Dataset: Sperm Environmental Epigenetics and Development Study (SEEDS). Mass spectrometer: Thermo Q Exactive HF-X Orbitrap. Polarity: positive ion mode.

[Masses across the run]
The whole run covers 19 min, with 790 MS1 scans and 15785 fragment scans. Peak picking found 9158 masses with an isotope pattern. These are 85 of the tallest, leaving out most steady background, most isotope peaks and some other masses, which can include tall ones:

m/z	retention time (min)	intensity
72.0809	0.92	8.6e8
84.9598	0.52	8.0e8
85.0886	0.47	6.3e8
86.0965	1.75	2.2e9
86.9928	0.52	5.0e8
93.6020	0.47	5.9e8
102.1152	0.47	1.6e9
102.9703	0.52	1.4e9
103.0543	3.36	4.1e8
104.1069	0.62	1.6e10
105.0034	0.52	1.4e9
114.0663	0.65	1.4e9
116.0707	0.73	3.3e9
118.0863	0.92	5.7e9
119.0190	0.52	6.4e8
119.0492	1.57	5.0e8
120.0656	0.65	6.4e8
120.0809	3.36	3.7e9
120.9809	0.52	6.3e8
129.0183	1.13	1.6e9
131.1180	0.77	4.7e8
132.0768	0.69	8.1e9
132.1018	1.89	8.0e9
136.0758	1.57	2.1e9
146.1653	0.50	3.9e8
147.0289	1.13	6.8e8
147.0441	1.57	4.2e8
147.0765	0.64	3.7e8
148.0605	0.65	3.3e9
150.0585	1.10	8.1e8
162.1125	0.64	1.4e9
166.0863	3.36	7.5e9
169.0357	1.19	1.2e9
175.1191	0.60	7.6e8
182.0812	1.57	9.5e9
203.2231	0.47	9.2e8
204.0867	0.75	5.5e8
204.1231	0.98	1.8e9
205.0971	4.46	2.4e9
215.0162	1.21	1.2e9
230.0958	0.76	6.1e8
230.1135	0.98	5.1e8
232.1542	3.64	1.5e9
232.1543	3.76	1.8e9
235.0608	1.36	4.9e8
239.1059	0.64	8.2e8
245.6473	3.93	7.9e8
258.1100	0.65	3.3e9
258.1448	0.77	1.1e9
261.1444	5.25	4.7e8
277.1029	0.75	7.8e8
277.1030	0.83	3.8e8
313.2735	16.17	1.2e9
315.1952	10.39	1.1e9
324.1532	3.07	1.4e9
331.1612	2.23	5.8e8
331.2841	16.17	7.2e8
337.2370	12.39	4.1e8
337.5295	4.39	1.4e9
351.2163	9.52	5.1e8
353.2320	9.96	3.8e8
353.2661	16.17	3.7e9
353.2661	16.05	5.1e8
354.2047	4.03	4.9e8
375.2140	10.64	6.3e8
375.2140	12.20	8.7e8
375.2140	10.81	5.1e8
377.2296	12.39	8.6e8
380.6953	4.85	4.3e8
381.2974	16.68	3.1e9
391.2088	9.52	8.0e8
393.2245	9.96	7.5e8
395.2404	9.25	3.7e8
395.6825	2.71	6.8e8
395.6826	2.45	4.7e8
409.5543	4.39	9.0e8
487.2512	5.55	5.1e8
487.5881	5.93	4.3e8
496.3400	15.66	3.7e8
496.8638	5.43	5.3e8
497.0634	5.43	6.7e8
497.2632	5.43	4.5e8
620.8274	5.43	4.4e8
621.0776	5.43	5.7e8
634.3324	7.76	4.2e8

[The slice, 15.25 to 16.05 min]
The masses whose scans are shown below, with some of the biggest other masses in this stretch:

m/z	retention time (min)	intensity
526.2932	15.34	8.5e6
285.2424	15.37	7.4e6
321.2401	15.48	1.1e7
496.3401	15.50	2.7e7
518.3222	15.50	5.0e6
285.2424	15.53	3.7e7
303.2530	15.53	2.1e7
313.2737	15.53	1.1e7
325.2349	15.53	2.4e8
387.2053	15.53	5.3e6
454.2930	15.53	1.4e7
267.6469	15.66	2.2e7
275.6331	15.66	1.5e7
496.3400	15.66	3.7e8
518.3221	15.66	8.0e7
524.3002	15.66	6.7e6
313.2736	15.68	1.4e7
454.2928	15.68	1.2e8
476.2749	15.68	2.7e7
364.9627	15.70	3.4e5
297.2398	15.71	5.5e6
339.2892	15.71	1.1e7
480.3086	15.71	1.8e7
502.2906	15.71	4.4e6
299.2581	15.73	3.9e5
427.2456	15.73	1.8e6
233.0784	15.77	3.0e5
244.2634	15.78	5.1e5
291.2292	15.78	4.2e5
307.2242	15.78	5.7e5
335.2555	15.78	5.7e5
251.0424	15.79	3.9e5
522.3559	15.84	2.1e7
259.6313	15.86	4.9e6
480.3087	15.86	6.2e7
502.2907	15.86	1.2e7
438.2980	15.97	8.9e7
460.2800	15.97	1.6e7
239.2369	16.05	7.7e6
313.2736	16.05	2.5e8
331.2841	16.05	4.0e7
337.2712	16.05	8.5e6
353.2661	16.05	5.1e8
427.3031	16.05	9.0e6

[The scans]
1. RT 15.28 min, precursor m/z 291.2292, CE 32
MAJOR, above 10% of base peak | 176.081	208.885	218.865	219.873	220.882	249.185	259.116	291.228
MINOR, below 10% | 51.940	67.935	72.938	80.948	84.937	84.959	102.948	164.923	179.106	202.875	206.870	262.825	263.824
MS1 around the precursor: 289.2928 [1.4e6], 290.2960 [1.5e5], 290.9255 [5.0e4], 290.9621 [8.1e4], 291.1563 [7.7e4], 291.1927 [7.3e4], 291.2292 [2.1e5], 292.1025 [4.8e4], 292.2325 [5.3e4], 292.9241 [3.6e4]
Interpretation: Composition C17H32NaO2+; not identified further. Another ion of the same compound would help confirm this. The spectrum may be mixed.

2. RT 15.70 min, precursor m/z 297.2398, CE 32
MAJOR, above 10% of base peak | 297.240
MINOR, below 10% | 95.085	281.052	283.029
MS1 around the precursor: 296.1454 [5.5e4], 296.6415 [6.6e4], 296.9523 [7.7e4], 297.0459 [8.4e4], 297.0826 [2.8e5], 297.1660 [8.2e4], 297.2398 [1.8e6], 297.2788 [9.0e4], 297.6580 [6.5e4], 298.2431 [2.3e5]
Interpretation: Best ion formula, uncertain: C16H34NaO3+. Another ion of the same compound would help confirm this.

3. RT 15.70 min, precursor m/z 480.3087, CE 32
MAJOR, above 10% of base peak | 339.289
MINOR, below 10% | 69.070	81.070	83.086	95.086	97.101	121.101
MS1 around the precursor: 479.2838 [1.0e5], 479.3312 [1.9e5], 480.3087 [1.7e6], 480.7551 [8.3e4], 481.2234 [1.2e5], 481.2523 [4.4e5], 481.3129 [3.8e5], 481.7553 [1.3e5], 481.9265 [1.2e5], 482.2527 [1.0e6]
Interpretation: Lipid: LPE 18:1 (C23H46NO7P, [M+H]+).
Assigned peaks: 339.289 = C21H39O3+; 121.101 = C9H13+; 97.101 = C7H13+; 95.086 = C7H11+; 83.086 = C6H11+; 81.070 = C6H9+; 69.070 = C5H9+

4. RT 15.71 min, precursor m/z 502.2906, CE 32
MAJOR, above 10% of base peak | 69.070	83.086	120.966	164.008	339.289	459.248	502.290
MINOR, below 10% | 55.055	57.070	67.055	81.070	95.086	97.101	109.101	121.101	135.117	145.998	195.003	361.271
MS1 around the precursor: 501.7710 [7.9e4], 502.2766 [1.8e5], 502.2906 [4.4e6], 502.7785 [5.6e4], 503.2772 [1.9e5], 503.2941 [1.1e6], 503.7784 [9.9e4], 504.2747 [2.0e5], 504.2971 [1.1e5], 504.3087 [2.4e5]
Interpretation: Elutes with scan 3, and the two masses fit one molecule, C23H46NO7P, as [M+H]+ there and [M+Na]+ here. So this ion is probably C23H46NNaO7P+.
Assigned peaks: 502.290 = C23H46NNaO7P+ (precursor); 459.248 = C21H41NaO7P+ loss of C2H5N; 361.271 = C21H38NaO3+; 339.289 = C21H39O3+; 195.003 = C3H9NaO6P+; 164.008 = C2H8NNaO4P+; 145.998 = C2H6NNaO3P+; 135.117 = C10H15+; 121.101 = C9H13+; 109.101 = C8H13+; 97.101 = C7H13+; 95.086 = C7H11+; 83.086 = C6H11+; 81.070 = C6H9+; 69.070 = C5H9+; 67.055 = C5H7+; 57.070 = C4H9+; 55.055 = C4H7+

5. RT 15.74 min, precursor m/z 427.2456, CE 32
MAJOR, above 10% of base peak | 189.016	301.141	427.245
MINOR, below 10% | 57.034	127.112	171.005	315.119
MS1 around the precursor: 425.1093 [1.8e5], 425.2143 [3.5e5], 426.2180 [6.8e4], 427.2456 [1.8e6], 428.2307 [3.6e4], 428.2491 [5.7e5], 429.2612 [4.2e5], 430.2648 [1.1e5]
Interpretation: Ion C24H36NaO5+, likely [M+Na]+ of C24H36O5; structure open. (p = 0.87). Class: Benzene and substituted derivatives.
Assigned peaks: 427.245 = C24H36NaO5+ (precursor); 301.141 = C16H22NaO4+; 189.016 = C8H6NaO4+; 127.112 = C8H15O+; 57.034 = C3H5O+
Ranked candidates for C24H36O5 [M+Na]+: 2-O-octanoyl 1-O-octyl benzene-1,2-dicarboxylate, CCCCCCCCOC(=O)c1ccccc1C(=O)OC(=O)CCCCCCC: 11%; CCCCC(CC)COC(=O)c1ccccc1C(=O)OCC(CC)CCC(C)=O (in silico): 6%; other: 83%

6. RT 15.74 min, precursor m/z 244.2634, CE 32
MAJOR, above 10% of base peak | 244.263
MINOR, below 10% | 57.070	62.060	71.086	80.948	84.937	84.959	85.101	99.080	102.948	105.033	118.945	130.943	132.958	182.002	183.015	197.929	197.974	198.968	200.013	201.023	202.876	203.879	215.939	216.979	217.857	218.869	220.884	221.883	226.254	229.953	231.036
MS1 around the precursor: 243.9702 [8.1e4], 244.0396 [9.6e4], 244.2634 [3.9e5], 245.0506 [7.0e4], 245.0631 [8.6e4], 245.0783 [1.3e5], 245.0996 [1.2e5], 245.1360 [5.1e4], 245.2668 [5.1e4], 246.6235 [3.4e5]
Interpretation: Ion C15H34NO+, likely [M+H]+ of C15H33NO; structure open.

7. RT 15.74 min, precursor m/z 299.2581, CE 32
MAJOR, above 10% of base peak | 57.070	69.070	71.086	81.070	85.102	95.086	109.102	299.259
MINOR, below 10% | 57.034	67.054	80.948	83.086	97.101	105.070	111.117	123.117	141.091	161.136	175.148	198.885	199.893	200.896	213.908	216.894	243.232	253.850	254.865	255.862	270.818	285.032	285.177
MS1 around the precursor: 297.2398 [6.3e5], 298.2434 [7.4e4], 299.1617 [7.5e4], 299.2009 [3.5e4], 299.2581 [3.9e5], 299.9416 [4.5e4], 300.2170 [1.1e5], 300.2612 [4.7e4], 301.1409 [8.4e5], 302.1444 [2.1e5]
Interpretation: Probably MG 15:0, C18H36O4, as [M+H-H2O]+. (p = 0.77).
Assigned peaks: 299.259 = C18H35O3+ (precursor); 243.232 = C15H31O2+ loss of C3H4O; 141.091 = C8H13O2+; 123.117 = C9H15+; 111.117 = C8H15+; 109.102 = C8H13+; 105.070 = C8H9+; 97.101 = C7H13+; 95.086 = C7H11+; 85.102 = C6H13+; 83.086 = C6H11+; 81.070 = C6H9+; 71.086 = C5H11+; 69.070 = C5H9+; 67.054 = C5H7+; 57.070 = C4H9+; 57.034 = C3H5O+

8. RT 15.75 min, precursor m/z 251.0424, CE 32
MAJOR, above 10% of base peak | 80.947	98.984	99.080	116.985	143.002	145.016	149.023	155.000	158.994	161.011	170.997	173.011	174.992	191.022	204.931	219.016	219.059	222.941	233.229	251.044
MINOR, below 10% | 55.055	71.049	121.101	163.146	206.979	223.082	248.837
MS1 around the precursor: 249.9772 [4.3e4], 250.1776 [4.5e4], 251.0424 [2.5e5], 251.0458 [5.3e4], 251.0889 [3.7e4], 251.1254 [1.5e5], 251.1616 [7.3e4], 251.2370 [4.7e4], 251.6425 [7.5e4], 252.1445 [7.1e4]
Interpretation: Reads as metal adduct ion. (p = 0.53) The spectrum may be mixed.

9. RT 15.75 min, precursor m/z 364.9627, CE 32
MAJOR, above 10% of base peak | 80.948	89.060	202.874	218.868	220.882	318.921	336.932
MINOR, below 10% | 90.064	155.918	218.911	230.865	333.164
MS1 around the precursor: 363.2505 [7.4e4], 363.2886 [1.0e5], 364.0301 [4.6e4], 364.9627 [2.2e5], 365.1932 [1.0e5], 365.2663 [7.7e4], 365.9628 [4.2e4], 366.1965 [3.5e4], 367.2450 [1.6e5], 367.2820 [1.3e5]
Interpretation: Reads as inorganic or metal-containing ion. (p = 0.80)

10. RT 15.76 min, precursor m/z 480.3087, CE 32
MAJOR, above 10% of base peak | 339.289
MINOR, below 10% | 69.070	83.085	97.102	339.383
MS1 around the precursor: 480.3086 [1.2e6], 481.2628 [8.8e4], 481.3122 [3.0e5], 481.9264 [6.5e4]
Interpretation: Fragments are those of a lysophosphatidylethanolamine. Mass fits LPE 18:1, C23H46NO7P, as [M+H]+.
Assigned peaks: 339.289 = C21H39O3+; 97.102 = C7H13+; 83.085 = C6H11+; 69.070 = C5H9+

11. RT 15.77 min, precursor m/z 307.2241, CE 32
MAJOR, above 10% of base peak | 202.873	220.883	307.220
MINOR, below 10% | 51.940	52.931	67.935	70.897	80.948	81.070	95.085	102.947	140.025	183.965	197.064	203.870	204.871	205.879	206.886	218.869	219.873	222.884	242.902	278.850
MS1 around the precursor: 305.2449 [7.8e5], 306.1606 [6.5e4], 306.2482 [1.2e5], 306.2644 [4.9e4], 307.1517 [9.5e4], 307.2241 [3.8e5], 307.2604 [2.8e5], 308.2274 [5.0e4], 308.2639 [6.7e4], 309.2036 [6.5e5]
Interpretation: Fragments with one fitting formula: 95.085 C7H11+, 81.070 C6H9+.

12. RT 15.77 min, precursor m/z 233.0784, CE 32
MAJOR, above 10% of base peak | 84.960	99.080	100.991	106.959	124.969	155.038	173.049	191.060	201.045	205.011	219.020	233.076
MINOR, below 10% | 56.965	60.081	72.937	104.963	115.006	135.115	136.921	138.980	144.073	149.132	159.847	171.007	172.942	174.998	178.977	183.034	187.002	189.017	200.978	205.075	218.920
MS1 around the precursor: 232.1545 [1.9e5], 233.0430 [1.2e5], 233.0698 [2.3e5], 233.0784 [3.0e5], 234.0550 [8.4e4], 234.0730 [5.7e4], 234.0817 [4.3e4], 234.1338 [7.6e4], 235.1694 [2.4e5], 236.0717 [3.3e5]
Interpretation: Fragments with one fitting formula: 99.080 C6H11O+, 60.081 C3H10N+. The spectrum may be mixed.

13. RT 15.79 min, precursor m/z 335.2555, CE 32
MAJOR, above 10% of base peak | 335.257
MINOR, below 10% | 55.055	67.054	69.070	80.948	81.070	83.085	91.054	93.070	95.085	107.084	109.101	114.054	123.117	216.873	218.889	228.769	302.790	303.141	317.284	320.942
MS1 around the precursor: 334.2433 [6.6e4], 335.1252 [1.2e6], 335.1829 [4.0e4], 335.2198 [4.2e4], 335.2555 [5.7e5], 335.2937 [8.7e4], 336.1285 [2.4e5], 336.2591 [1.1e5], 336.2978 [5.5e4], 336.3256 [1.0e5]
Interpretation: Best ion formula, uncertain: C19H36NaO3+. Another ion of the same compound would help confirm this. (p = 0.85) The spectrum may be mixed.
Assigned peaks: 335.257 = C19H36NaO3+ (precursor); 123.117 = C9H15+; 109.101 = C8H13+; 95.085 = C7H11+; 93.070 = C7H9+; 91.054 = C7H7+; 83.085 = C6H11+; 81.070 = C6H9+; 69.070 = C5H9+; 67.054 = C5H7+; 55.055 = C4H7+

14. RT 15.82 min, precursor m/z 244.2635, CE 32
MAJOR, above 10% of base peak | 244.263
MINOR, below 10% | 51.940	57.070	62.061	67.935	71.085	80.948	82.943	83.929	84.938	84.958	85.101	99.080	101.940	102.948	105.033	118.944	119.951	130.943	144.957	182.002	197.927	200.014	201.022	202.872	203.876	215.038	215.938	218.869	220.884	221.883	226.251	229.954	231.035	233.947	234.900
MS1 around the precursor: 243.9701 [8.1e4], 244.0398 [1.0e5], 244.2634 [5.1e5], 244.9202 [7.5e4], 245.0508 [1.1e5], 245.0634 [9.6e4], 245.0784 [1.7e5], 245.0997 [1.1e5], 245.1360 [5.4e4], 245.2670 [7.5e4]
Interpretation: Ion C15H34NO+, likely [M+H]+ of C15H33NO; structure open.

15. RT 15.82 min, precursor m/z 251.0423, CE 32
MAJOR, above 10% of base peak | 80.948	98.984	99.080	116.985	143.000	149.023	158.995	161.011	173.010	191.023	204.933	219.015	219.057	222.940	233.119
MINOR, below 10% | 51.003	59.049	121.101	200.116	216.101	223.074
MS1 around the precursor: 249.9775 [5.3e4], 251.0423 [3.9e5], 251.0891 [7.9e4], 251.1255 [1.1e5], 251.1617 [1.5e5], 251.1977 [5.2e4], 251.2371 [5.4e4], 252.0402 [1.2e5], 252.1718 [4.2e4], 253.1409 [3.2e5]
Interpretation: Reads as metal adduct ion. (p = 0.53) The spectrum may be mixed.

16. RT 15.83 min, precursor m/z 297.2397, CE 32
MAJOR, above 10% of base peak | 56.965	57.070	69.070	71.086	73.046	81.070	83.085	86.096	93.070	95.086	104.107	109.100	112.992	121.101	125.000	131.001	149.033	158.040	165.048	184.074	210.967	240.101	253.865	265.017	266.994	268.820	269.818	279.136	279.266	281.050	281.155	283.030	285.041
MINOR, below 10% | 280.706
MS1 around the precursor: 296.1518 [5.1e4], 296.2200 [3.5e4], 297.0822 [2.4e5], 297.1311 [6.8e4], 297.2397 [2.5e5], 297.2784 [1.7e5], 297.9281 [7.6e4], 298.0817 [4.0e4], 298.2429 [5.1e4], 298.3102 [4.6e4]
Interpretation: Fragments with one fitting formula: 104.107 C5H14NO+, 95.086 C7H11+, 93.070 C7H9+, 86.096 C5H12N+, 83.085 C6H11+, 81.070 C6H9+, 71.086 C5H11+, 69.070 C5H9+, 57.070 C4H9+. The spectrum may be mixed.

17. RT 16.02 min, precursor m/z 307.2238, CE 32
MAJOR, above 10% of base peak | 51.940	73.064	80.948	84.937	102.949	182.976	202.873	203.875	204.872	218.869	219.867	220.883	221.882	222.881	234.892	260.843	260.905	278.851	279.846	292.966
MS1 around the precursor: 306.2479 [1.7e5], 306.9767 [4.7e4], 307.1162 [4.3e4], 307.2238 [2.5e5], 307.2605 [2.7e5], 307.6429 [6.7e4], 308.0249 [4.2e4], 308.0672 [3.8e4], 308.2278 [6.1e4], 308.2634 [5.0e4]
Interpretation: Best ion formula, uncertain: C17H32NaO3+. Another ion of the same compound would help confirm this. Some main peaks are unassigned, so the spectrum may be mixed. The spectrum may be mixed.

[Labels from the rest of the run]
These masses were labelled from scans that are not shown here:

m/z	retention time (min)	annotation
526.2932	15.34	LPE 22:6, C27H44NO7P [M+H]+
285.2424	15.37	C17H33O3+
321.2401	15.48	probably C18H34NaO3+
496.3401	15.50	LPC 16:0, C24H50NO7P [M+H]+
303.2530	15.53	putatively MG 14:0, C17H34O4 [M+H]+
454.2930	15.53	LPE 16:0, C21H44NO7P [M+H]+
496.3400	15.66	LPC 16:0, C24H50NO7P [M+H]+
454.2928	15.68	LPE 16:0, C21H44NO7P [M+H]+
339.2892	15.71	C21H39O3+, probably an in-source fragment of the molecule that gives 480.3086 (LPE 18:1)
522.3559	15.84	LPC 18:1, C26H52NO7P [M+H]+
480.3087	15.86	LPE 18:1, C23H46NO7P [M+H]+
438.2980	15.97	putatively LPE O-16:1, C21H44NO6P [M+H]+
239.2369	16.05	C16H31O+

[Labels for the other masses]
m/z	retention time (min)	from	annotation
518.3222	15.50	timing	probably [M+Na]+ of the molecule that gives 496.3401 (LPC 16:0)
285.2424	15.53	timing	probably [M+H-H2O]+ of the molecule that gives 303.2530 (putatively MG 14:0)
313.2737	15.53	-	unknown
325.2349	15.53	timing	probably [M+Na]+ of the molecule that gives 303.2530 (putatively MG 14:0)
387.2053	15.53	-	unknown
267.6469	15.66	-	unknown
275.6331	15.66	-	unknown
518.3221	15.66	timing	probably [M+Na]+ of the molecule that gives 496.3400 (LPC 16:0)
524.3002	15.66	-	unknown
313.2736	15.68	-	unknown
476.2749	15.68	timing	probably [M+Na]+ of the molecule that gives 454.2928 (LPE 16:0)
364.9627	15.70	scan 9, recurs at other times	probably an inorganic or metal-containing ion (perhaps background, or a peak's tail)
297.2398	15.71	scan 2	tentatively C16H34NaO3+
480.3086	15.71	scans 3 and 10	LPE 18:1, C23H46NO7P [M+H]+
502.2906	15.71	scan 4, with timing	probably [M+Na]+ of the molecule that gives 480.3086 (LPE 18:1)
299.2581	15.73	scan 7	likely MG 15:0, C18H36O4 [M+H-H2O]+
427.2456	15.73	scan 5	probably C24H36O5 [M+Na]+
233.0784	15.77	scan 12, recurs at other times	unknown (perhaps background, or a peak's tail)
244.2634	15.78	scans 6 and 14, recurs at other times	probably C15H33NO [M+H]+ (perhaps background, or a peak's tail)
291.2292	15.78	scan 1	probably C17H32NaO2+ (the spectrum may be mixed)
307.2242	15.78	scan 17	tentatively C17H32NaO3+ (the spectrum may be mixed)
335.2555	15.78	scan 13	tentatively C19H36NaO3+ (the spectrum may be mixed)
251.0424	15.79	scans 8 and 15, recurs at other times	probably a metal adduct ion (perhaps background, or a peak's tail)
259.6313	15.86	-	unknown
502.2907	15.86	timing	probably [M+Na]+ of the molecule that gives 480.3087 (LPE 18:1)
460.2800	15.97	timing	probably [M+Na]+ of the molecule that gives 438.2980 (putatively LPE O-16:1)
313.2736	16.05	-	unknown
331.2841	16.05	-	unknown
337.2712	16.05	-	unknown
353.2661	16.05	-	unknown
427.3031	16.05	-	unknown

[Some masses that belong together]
- At 15.50 min, 2 masses probably come from one molecule, LPC 16:0 (C24H50NO7P): 496.3401 [M+H]+ and 518.3222 [M+Na]+.
- At 15.53 min, 3 masses probably come from one molecule, putatively MG 14:0 (C17H34O4): 303.2530 [M+H]+, 325.2349 [M+Na]+ and 285.2424 [M+H-H2O]+.
- At 15.66 min, 2 masses probably come from one molecule, LPC 16:0 (C24H50NO7P): 496.3400 [M+H]+ and 518.3221 [M+Na]+.
- At 15.68 min, 2 masses probably come from one molecule, LPE 16:0 (C21H44NO7P): 454.2928 [M+H]+ and 476.2749 [M+Na]+.
- At 15.71 min, 3 masses probably come from one molecule, LPE 18:1 (C23H46NO7P): 480.3086 [M+H]+, 502.2906 [M+Na]+ and 339.2892 fragment.
- At 15.86 min, 2 masses probably come from one molecule, LPE 18:1 (C23H46NO7P): 480.3087 [M+H]+ and 502.2907 [M+Na]+.
- At 15.97 min, 2 masses probably come from one molecule, putatively LPE O-16:1 (C21H44NO6P): 438.2980 [M+H]+ and 460.2800 [M+Na]+.